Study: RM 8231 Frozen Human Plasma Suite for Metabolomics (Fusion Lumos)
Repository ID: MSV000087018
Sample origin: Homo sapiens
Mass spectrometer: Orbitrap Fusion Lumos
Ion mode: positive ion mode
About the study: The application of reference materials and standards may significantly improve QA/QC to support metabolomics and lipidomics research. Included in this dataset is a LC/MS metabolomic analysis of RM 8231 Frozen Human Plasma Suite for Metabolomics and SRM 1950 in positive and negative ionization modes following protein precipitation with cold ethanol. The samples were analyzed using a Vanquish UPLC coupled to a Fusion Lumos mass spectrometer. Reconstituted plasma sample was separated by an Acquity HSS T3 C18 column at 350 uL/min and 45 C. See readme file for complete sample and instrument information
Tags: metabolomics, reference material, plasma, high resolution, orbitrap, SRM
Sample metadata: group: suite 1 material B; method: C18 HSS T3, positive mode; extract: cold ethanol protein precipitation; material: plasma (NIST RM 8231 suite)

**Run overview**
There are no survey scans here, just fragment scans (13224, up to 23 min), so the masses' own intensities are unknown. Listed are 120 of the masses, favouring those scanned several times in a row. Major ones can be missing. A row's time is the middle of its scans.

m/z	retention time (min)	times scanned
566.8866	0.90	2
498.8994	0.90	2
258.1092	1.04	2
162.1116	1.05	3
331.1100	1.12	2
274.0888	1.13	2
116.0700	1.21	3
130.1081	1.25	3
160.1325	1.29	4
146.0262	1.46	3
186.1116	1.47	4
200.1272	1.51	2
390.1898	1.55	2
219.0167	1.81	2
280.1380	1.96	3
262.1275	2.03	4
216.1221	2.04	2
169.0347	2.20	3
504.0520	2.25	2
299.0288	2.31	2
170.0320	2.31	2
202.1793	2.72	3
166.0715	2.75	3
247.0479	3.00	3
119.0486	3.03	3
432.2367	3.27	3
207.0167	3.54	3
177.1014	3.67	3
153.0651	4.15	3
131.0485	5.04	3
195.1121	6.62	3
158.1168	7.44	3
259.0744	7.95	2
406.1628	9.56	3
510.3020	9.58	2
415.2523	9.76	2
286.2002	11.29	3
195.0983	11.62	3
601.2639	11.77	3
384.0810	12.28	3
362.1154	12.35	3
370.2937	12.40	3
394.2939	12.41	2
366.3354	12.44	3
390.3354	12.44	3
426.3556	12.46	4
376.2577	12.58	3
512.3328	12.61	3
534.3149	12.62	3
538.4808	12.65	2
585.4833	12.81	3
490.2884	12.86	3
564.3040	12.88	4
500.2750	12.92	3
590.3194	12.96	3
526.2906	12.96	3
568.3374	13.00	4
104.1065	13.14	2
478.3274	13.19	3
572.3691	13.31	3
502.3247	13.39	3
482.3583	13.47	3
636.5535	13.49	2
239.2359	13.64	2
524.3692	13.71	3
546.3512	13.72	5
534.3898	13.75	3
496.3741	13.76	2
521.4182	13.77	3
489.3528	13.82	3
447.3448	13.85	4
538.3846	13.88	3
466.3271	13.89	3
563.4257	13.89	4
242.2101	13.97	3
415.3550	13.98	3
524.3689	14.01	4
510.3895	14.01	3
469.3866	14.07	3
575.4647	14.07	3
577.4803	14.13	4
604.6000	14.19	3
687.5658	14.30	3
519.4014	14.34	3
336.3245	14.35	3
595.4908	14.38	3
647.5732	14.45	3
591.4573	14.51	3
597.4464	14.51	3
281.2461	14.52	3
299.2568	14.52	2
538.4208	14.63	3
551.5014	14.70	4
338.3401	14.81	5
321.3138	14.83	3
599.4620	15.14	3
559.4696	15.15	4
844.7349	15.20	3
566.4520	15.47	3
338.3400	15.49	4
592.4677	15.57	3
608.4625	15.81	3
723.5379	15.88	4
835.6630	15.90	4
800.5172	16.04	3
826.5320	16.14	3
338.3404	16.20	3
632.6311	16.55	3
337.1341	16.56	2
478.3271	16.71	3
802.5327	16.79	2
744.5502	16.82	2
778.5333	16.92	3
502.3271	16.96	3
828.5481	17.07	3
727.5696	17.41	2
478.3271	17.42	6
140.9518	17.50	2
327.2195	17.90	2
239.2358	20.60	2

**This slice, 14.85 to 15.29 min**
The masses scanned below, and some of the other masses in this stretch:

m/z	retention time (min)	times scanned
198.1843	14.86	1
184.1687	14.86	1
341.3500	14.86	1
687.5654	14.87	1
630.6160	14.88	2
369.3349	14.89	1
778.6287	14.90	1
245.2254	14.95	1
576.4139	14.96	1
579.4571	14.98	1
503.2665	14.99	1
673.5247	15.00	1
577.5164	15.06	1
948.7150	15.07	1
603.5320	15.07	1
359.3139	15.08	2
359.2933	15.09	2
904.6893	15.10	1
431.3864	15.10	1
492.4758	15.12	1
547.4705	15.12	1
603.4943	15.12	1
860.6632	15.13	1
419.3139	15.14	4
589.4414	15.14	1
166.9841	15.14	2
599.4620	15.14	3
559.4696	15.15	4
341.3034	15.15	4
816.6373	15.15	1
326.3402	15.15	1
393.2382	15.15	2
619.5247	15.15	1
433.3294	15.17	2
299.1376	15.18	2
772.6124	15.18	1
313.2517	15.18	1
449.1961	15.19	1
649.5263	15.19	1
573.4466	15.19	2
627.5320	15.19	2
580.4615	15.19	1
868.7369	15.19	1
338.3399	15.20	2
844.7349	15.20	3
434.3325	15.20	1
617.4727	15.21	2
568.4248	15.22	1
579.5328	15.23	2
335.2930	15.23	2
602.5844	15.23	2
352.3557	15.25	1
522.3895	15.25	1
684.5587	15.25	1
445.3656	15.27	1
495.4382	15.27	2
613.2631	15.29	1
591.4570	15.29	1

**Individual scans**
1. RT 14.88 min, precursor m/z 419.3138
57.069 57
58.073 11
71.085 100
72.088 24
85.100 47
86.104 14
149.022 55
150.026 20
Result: Formula candidates: C26H43O4+ 0.74. Assuming C26H43O4+: fragment formulas: 149.022 C8H5O3+, 85.100 C6H13+, 71.085 C5H11+, 57.069 C4H9+. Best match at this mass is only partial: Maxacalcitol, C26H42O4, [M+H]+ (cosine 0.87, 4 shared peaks). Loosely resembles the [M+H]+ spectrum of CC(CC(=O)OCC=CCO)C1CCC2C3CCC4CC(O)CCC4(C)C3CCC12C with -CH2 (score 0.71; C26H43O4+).

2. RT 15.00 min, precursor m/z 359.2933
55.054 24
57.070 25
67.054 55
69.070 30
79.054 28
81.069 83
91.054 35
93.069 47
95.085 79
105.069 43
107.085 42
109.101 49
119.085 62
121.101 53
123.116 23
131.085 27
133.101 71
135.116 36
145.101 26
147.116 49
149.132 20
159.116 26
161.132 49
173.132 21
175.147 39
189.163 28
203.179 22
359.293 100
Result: Ion formula C24H39O2+; adduct and structure open. Likely class: Fatty Acyls.
Fragment ions:
- m/z 359.293 C24H39O2+ (precursor)
- m/z 203.179 C15H23+
- m/z 189.163 C14H21+
- m/z 175.147 C13H19+
- m/z 173.132 C13H17+
- m/z 161.132 C12H17+
- m/z 159.116 C12H15+
- m/z 149.132 C11H17+
- m/z 147.116 C11H15+
- m/z 145.101 C11H13+
- m/z 135.116 C10H15+
- m/z 133.101 C10H13+
- m/z 131.085 C10H11+
- m/z 123.116 C9H15+
- m/z 121.101 C9H13+
- m/z 119.085 C9H11+
- m/z 109.101 C8H13+
- m/z 107.085 C8H11+
- m/z 105.069 C8H9+
- m/z 95.085 C7H11+
- m/z 93.069 C7H9+
- m/z 91.054 C7H7+
- m/z 81.069 C6H9+
- m/z 79.054 C6H7+
- m/z 69.070 C5H9+
- m/z 67.054 C5H7+
- m/z 57.070 C4H9+
- m/z 55.054 C4H7+

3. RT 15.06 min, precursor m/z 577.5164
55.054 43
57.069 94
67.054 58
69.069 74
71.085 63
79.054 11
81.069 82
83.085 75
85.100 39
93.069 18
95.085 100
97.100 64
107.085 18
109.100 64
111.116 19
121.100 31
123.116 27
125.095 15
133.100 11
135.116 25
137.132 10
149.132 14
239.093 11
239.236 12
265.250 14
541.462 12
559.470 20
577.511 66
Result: Lipid DG 34:1 (C37H70O5, [M+H-H2O]+), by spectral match.
Fragment ions:
- m/z 577.511 C37H69O4+ (precursor)
- m/z 265.250 C18H33O+
- m/z 239.236 C16H31O+
- m/z 149.132 C11H17+
- m/z 137.132 C10H17+
- m/z 135.116 C10H15+
- m/z 123.116 C9H15+
- m/z 121.100 C9H13+
- m/z 111.116 C8H15+
- m/z 109.100 C8H13+
- m/z 107.085 C8H11+
- m/z 97.100 C7H13+
- m/z 95.085 C7H11+
- m/z 93.069 C7H9+
- m/z 85.100 C6H13+
- m/z 83.085 C6H11+
- m/z 81.069 C6H9+
- m/z 79.054 C6H7+
- m/z 71.085 C5H11+
- m/z 69.069 C5H9+
- m/z 67.054 C5H7+
- m/z 57.069 C4H9+
- m/z 55.054 C4H7+

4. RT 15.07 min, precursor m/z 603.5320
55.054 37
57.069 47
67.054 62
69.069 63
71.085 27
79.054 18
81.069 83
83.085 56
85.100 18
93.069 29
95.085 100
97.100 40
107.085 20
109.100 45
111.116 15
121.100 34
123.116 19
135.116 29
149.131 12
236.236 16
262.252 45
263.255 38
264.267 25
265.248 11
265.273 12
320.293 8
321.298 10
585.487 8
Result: Ion C39H71O4+, likely [M+H-H2O]+ of C39H72O5; structure open. Likely class: Glycerolipids.
Fragment ions:
- m/z 149.131 C11H17+
- m/z 135.116 C10H15+
- m/z 123.116 C9H15+
- m/z 121.100 C9H13+
- m/z 111.116 C8H15+
- m/z 109.100 C8H13+
- m/z 107.085 C8H11+
- m/z 97.100 C7H13+
- m/z 95.085 C7H11+
- m/z 93.069 C7H9+
- m/z 85.100 C6H13+
- m/z 83.085 C6H11+
- m/z 81.069 C6H9+
- m/z 79.054 C6H7+
- m/z 71.085 C5H11+
- m/z 69.069 C5H9+
- m/z 67.054 C5H7+
- m/z 57.069 C4H9+
- m/z 55.054 C4H7+

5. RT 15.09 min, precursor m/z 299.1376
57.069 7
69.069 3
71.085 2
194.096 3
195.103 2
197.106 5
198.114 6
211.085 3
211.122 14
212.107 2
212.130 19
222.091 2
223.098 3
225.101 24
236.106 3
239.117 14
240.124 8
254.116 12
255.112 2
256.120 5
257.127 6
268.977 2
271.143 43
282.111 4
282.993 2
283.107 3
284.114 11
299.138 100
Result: Ion C17H19N2O3+, likely [M+H]+ of C17H18N2O3; structure open.
Fragment ions:
- m/z 299.138 C17H19N2O3+ (precursor)
- m/z 284.114 C16H16N2O3+•
- m/z 282.111 C17H16NO3+
- m/z 271.143 C16H19N2O2+
- m/z 257.127 C15H17N2O2+
- m/z 254.116 C16H16NO2+
- m/z 240.124 C15H16N2O+•
- m/z 239.117 C15H15N2O+
- m/z 236.106 C16H14NO+
- m/z 225.101 C14H13N2O+
- m/z 212.130 C14H16N2+•
- m/z 211.122 C14H15N2+
- m/z 211.085 C13H11N2O+
- m/z 198.114 C13H14N2+•
- m/z 197.106 C13H13N2+
- m/z 194.096 C14H12N+
- m/z 71.085 C5H11+
- m/z 69.069 C5H9+
- m/z 57.069 C4H9+

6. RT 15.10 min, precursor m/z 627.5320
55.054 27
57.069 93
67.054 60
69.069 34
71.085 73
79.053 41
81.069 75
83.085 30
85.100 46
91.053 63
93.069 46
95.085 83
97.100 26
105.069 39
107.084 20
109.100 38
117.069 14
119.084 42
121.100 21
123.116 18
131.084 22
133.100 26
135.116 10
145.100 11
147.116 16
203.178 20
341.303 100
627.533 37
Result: Ion formula C39H72NaO4+; adduct and structure open. Another ion of the same compound would help confirm this.
Fragment ions:
- m/z 627.533 C39H72NaO4+ (precursor)
- m/z 341.303 C21H41O3+
- m/z 203.178 C15H23+
- m/z 147.116 C11H15+
- m/z 145.100 C11H13+
- m/z 135.116 C10H15+
- m/z 133.100 C10H13+
- m/z 131.084 C10H11+
- m/z 123.116 C9H15+
- m/z 121.100 C9H13+
- m/z 119.084 C9H11+
- m/z 117.069 C9H9+
- m/z 109.100 C8H13+
- m/z 107.084 C8H11+
- m/z 105.069 C8H9+
- m/z 97.100 C7H13+
- m/z 95.085 C7H11+
- m/z 93.069 C7H9+
- m/z 91.053 C7H7+
- m/z 85.100 C6H13+
- m/z 83.085 C6H11+
- m/z 81.069 C6H9+
- m/z 79.053 C6H7+
- m/z 71.085 C5H11+
- m/z 69.069 C5H9+
- m/z 67.054 C5H7+
- m/z 57.069 C4H9+
- m/z 55.054 C4H7+

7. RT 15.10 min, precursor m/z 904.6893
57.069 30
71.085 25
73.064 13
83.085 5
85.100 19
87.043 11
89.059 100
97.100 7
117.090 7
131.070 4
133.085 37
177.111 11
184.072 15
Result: Ion C46H98NO15+, likely [M+NH4]+ of C46H94O15; structure open. Likely class: Organooxygen compounds.
Fragment ions:
- m/z 177.111 C8H17O4+
- m/z 133.085 C6H13O3+
- m/z 131.070 C6H11O3+
- m/z 117.090 C6H13O2+
- m/z 97.100 C7H13+
- m/z 89.059 C4H9O2+
- m/z 87.043 C4H7O2+
- m/z 85.100 C6H13+
- m/z 83.085 C6H11+
- m/z 73.064 C4H9O+
- m/z 71.085 C5H11+
- m/z 57.069 C4H9+
Possible structures for C46H94O15 [M+NH4]+ (probability):
- CCCCCCCCCCCCCCCCCCOCCOCCOCCOCCOCCOCCOCCOCCOCCOCCOCCOCCOCCOCCO 49%
- none of these 51%

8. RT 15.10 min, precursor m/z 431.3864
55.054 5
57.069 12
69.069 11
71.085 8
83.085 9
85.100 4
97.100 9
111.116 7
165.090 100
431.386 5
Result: Formula C29H50O2, ion [M+H]+. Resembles alpha-Tocopherol (Cc1c(C)c2c(c(C)c1O)CCC(C)(CCCC(C)CCCC(C)CCCC(C)C)O2) but not peak for peak; possibly an isomer. The spectrum does not place double bonds or branches.
Fragment ions:
- m/z 431.386 C29H51O2+ (precursor)
- m/z 165.090 C10H13O2+
- m/z 111.116 C8H15+
- m/z 97.100 C7H13+
- m/z 85.100 C6H13+
- m/z 83.085 C6H11+
- m/z 71.085 C5H11+
- m/z 57.069 C4H9+

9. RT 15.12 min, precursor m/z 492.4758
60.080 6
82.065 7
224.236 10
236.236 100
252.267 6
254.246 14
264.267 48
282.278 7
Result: Ion formula C32H62NO2+; adduct and structure open. Likely class: Sphingolipids.
Fragment ions:
- m/z 282.278 C18H36NO+
- m/z 264.267 C18H34N+
- m/z 254.246 C16H32NO+
- m/z 252.267 C17H34N+
- m/z 236.236 C16H30N+
- m/z 224.236 C15H30N+
- m/z 82.065 C5H8N+
- m/z 60.080 C3H10N+

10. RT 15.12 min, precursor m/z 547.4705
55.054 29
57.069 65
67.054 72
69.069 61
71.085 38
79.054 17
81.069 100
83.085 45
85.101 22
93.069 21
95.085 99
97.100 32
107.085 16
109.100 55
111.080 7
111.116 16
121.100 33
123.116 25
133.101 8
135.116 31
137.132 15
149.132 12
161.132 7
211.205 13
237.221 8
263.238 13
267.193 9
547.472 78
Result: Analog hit: DG 34:1 | [M+H-H2O]+ | delta -30.0470 | -C2H6. Ion formula C35H63O4+. The formula is firmer than the structure.
Fragment ions:
- m/z 547.472 C35H63O4+ (precursor)
- m/z 149.132 C11H17+
- m/z 137.132 C10H17+
- m/z 135.116 C10H15+
- m/z 133.101 C10H13+
- m/z 123.116 C9H15+
- m/z 121.100 C9H13+
- m/z 111.116 C8H15+
- m/z 111.080 C7H11O+
- m/z 109.100 C8H13+
- m/z 107.085 C8H11+
- m/z 97.100 C7H13+
- m/z 95.085 C7H11+
- m/z 93.069 C7H9+
- m/z 85.101 C6H13+
- m/z 83.085 C6H11+
- m/z 81.069 C6H9+
- m/z 79.054 C6H7+
- m/z 71.085 C5H11+
- m/z 69.069 C5H9+
- m/z 67.054 C5H7+
- m/z 57.069 C4H9+
- m/z 55.054 C4H7+

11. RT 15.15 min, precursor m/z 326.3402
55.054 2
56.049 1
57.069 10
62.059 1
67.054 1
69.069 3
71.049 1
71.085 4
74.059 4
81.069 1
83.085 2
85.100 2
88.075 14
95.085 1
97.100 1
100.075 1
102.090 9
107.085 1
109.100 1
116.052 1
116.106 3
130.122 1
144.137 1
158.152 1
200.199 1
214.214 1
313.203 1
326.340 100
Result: Tentatively henicosanamide, CCCCCCCCCCCCCCCCCCCCC(N)=O or a related isomer (C21H43NO, [M+H]+). Likely class: Fatty Acyls.
Fragment ions:
- m/z 326.340 C21H44NO+ (precursor)
- m/z 214.214 C13H28NO+
- m/z 200.199 C12H26NO+
- m/z 158.152 C9H20NO+
- m/z 144.137 C8H18NO+
- m/z 130.122 C7H16NO+
- m/z 116.106 C6H14NO+
- m/z 109.100 C8H13+
- m/z 107.085 C8H11+
- m/z 102.090 C5H12NO+
- m/z 100.075 C5H10NO+
- m/z 97.100 C7H13+
- m/z 95.085 C7H11+
- m/z 88.075 C4H10NO+
- m/z 85.100 C6H13+
- m/z 83.085 C6H11+
- m/z 81.069 C6H9+
- m/z 74.059 C3H8NO+
- m/z 71.085 C5H11+
- m/z 71.049 C4H7O+
- m/z 69.069 C5H9+
- m/z 67.054 C5H7+
- m/z 62.059 C2H8NO+
- m/z 57.069 C4H9+
- m/z 56.049 C3H6N+
- m/z 55.054 C4H7+

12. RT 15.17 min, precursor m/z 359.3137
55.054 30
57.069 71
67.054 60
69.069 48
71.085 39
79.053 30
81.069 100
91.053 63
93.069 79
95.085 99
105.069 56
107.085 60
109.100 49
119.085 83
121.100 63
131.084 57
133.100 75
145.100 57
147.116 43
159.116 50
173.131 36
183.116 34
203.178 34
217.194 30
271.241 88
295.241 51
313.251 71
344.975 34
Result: Ion C21H43O4+, likely [M+H]+ of C21H42O4; structure open.
Fragment ions:
- m/z 271.241 C20H31+
- m/z 173.131 C13H17+
- m/z 159.116 C12H15+
- m/z 147.116 C11H15+
- m/z 145.100 C11H13+
- m/z 133.100 C10H13+
- m/z 131.084 C10H11+
- m/z 121.100 C9H13+
- m/z 119.085 C9H11+
- m/z 109.100 C8H13+
- m/z 107.085 C8H11+
- m/z 105.069 C8H9+
- m/z 95.085 C7H11+
- m/z 93.069 C7H9+
- m/z 91.053 C7H7+
- m/z 81.069 C6H9+
- m/z 79.053 C6H7+
- m/z 71.085 C5H11+
- m/z 69.069 C5H9+
- m/z 67.054 C5H7+
- m/z 57.069 C4H9+
- m/z 55.054 C4H7+

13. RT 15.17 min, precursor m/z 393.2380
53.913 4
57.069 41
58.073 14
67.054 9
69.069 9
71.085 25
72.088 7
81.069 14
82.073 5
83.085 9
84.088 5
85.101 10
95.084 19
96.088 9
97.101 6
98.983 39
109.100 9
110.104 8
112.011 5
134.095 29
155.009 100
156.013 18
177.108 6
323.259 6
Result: Ion formula C19H38O6P+; adduct and structure open. Likely class: Glycerophospholipids.
Fragment ions:
- m/z 155.009 C3H8O5P+
- m/z 109.100 C8H13+
- m/z 98.983 H4O4P+
- m/z 97.101 C7H13+
- m/z 95.084 C7H11+
- m/z 85.101 C6H13+
- m/z 83.085 C6H11+
- m/z 81.069 C6H9+
- m/z 71.085 C5H11+
- m/z 69.069 C5H9+
- m/z 67.054 C5H7+
- m/z 57.069 C4H9+

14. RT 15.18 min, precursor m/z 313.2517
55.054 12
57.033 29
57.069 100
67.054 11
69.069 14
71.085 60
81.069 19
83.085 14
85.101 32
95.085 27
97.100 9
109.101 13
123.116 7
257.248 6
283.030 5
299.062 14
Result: Ion formula C22H33O+; adduct and structure open.
Fragment ions:
- m/z 123.116 C9H15+
- m/z 109.101 C8H13+
- m/z 97.100 C7H13+
- m/z 95.085 C7H11+
- m/z 85.101 C6H13+
- m/z 83.085 C6H11+
- m/z 81.069 C6H9+
- m/z 71.085 C5H11+
- m/z 69.069 C5H9+
- m/z 67.054 C5H7+
- m/z 57.069 C4H9+
- m/z 57.033 C3H5O+
- m/z 55.054 C4H7+

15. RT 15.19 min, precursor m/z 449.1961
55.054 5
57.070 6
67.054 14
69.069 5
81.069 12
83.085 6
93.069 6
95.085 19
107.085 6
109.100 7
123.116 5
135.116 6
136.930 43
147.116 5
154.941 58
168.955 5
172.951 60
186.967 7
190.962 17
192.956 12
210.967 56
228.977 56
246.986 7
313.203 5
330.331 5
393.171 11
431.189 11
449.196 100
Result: By mass alone: 147.116 C11H15+, 123.116 C9H15+, 109.100 C8H13+, 107.085 C8H11+, 95.085 C7H11+, 93.069 C7H9+, 83.085 C6H11+, 81.069 C6H9+, 69.069 C5H9+, 67.054 C5H7+, 57.070 C4H9+, 55.054 C4H7+.

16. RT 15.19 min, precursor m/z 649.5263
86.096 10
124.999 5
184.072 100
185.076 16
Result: sphingomyelin; SM 30:0;O2; C35H73N2O6P; [M+H]+. Only the total of carbons and double bonds is known.
Fragment ions:
- m/z 184.072 C5H15NO4P+
- m/z 124.999 C2H6O4P+
- m/z 86.096 C5H12N+

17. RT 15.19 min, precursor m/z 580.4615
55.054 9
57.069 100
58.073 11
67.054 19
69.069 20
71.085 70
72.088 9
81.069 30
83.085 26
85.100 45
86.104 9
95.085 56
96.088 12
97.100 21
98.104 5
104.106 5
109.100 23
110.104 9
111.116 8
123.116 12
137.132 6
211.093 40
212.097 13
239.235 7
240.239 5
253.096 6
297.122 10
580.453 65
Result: By mass alone: 137.132 C10H17+, 123.116 C9H15+, 111.116 C8H15+, 109.100 C8H13+, 104.106 C5H14NO+, 97.100 C7H13+, 95.085 C7H11+, 85.100 C6H13+, 83.085 C6H11+, 81.069 C6H9+, 71.085 C5H11+, 69.069 C5H9+, 67.054 C5H7+, 57.069 C4H9+, 55.054 C4H7+.

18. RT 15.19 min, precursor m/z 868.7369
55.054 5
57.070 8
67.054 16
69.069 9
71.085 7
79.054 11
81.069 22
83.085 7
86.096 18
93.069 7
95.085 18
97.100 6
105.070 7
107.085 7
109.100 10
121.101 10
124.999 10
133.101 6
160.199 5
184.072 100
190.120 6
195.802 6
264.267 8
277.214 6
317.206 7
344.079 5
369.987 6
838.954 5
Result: By mass alone: 133.101 C10H13+, 121.101 C9H13+, 109.100 C8H13+, 107.085 C8H11+, 95.085 C7H11+, 93.069 C7H9+, 86.096 C5H12N+, 83.085 C6H11+, 81.069 C6H9+, 79.054 C6H7+, 71.085 C5H11+, 69.069 C5H9+, 67.054 C5H7+, 57.070 C4H9+.

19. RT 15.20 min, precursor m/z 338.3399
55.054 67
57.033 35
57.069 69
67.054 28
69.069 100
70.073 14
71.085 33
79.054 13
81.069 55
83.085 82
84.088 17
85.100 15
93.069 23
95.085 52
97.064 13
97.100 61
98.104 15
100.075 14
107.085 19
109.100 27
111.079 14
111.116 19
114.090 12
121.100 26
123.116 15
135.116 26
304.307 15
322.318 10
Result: C22H43NO, seen as [M+H]+: FA 22:1 amide. Belongs to fatty acid amide.
Fragment ions:
- m/z 135.116 C10H15+
- m/z 123.116 C9H15+
- m/z 121.100 C9H13+
- m/z 114.090 C6H12NO+
- m/z 111.116 C8H15+
- m/z 111.079 C7H11O+
- m/z 109.100 C8H13+
- m/z 107.085 C8H11+
- m/z 100.075 C5H10NO+
- m/z 97.100 C7H13+
- m/z 97.064 C6H9O+
- m/z 95.085 C7H11+
- m/z 93.069 C7H9+
- m/z 85.100 C6H13+
- m/z 83.085 C6H11+
- m/z 81.069 C6H9+
- m/z 71.085 C5H11+
- m/z 69.069 C5H9+
- m/z 67.054 C5H7+
- m/z 57.069 C4H9+
- m/z 57.033 C3H5O+
- m/z 55.054 C4H7+

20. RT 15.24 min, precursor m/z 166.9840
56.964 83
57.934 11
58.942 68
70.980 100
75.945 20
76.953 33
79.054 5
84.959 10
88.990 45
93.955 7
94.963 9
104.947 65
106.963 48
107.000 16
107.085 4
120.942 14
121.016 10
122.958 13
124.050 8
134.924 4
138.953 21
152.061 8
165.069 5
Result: Likely inorganic or metal-containing ion.

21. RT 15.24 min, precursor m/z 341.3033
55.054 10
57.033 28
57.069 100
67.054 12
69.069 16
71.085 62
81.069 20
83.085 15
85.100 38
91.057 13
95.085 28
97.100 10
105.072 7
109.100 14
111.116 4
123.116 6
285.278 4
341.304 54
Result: Ion formula C21H41O3+; adduct and structure open. Likely class: Glycerolipids.
Fragment ions:
- m/z 341.304 C21H41O3+ (precursor)
- m/z 123.116 C9H15+
- m/z 111.116 C8H15+
- m/z 109.100 C8H13+
- m/z 97.100 C7H13+
- m/z 95.085 C7H11+
- m/z 85.100 C6H13+
- m/z 83.085 C6H11+
- m/z 81.069 C6H9+
- m/z 71.085 C5H11+
- m/z 69.069 C5H9+
- m/z 67.054 C5H7+
- m/z 57.069 C4H9+
- m/z 57.033 C3H5O+
- m/z 55.054 C4H7+

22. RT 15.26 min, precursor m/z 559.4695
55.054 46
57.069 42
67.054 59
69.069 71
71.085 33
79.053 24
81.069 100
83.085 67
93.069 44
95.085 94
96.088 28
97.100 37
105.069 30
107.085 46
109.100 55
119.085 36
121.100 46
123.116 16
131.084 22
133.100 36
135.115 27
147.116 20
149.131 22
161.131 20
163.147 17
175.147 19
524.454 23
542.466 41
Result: Tentative composition C36H63O4+. Another ion of the same compound would help confirm this.
Fragment ions:
- m/z 542.466 C36H62O3+•
- m/z 524.454 C36H60O2+•
- m/z 175.147 C13H19+
- m/z 163.147 C12H19+
- m/z 161.131 C12H17+
- m/z 149.131 C11H17+
- m/z 147.116 C11H15+
- m/z 135.115 C10H15+
- m/z 133.100 C10H13+
- m/z 131.084 C10H11+
- m/z 123.116 C9H15+
- m/z 121.100 C9H13+
- m/z 119.085 C9H11+
- m/z 109.100 C8H13+
- m/z 107.085 C8H11+
- m/z 105.069 C8H9+
- m/z 97.100 C7H13+
- m/z 95.085 C7H11+
- m/z 93.069 C7H9+
- m/z 83.085 C6H11+
- m/z 81.069 C6H9+
- m/z 79.053 C6H7+
- m/z 71.085 C5H11+
- m/z 69.069 C5H9+
- m/z 67.054 C5H7+
- m/z 57.069 C4H9+
- m/z 55.054 C4H7+

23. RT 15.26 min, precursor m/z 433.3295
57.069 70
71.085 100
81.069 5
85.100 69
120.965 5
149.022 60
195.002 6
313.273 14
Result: Ion C27H45O4+, likely [M+H]+ of C27H44O4; structure open. Likely class: Benzene and substituted derivatives.
Fragment ions:
- m/z 149.022 C8H5O3+
- m/z 85.100 C6H13+
- m/z 81.069 C6H9+
- m/z 71.085 C5H11+
- m/z 57.069 C4H9+
Possible structures for C27H44O4 [M+H]+ (probability):
- CC(C)CCCCCCCOC(=O)c1ccccc1C(=O)OCCCCCCC(C)C 14%
- 2-O-decyl 1-O-nonyl benzene-1,2-dicarboxylate, CCCCCCCCCCOC(=O)c1ccccc1C(=O)OCCCCCCCCC 9%
- none of these 77%

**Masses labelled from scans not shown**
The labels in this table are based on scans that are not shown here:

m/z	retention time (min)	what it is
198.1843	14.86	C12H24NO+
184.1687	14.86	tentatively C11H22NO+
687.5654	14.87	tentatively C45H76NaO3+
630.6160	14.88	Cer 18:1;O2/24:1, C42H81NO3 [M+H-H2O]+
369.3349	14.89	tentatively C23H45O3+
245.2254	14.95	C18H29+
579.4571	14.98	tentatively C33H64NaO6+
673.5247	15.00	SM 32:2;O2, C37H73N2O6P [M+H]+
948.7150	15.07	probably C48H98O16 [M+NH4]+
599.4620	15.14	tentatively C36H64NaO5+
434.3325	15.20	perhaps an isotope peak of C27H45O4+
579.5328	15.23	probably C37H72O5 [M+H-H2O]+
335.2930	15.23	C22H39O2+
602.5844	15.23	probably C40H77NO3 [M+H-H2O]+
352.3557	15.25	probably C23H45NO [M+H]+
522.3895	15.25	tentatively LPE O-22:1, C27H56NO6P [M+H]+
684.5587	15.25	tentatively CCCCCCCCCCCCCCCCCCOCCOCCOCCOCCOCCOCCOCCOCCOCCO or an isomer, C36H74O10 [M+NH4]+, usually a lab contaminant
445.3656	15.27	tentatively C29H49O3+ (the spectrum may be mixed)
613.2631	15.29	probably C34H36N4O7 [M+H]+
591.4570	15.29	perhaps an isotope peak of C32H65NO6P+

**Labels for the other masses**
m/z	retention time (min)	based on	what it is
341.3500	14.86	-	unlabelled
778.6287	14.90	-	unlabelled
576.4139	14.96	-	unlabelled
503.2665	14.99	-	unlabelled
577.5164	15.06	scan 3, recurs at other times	putatively DG 34:1, C37H70O5 [M+H-H2O]+ (perhaps background, or a peak's tail)
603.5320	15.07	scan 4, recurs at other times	probably C39H72O5 [M+H-H2O]+ (perhaps background, or a peak's tail)
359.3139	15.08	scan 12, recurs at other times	probably C21H42O4 [M+H]+ (perhaps background, or a peak's tail)
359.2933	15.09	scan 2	C24H39O2+
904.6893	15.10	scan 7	probably C46H94O15 [M+NH4]+
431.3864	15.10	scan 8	tentatively alpha-Tocopherol or an isomer, C29H50O2 [M+H]+
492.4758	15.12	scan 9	C32H62NO2+
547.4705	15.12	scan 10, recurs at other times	C35H63O4+ (perhaps background, or a peak's tail)
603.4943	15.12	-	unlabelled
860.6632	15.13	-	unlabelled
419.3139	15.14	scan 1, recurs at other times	unlabelled (perhaps background, or a peak's tail)
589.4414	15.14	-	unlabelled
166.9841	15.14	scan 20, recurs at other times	probably an inorganic or metal-containing ion (perhaps background, or a peak's tail)
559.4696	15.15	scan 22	tentatively C36H63O4+
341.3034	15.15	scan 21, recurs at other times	C21H41O3+ (perhaps background, or a peak's tail)
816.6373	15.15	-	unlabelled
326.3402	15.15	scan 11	tentatively henicosanamide or an isomer, C21H43NO [M+H]+, usually a lab contaminant
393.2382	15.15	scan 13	C19H38O6P+
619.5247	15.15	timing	probably [M+Na]+ of the molecule that gives 579.5328 (C37H72O5)
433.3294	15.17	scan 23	probably C27H44O4 [M+H]+
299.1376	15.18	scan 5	probably C17H18N2O3 [M+H]+
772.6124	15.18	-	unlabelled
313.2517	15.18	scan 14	C22H33O+
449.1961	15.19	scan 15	unlabelled
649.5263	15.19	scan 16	SM 30:0;O2, C35H73N2O6P [M+H]+
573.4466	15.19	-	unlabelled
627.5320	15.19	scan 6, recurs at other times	probably C39H72NaO4+ (perhaps background, or a peak's tail)
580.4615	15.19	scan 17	unlabelled
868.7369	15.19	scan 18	unlabelled
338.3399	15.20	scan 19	putatively FA 22:1 amide, C22H43NO [M+H]+, usually a lab contaminant
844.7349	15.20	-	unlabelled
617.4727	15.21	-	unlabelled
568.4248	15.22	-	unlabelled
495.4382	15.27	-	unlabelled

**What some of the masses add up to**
- At 15.23 min, 2 masses probably come from one molecule, C37H72O5: 579.5328 [M+H-H2O]+ and 619.5247 [M+Na]+.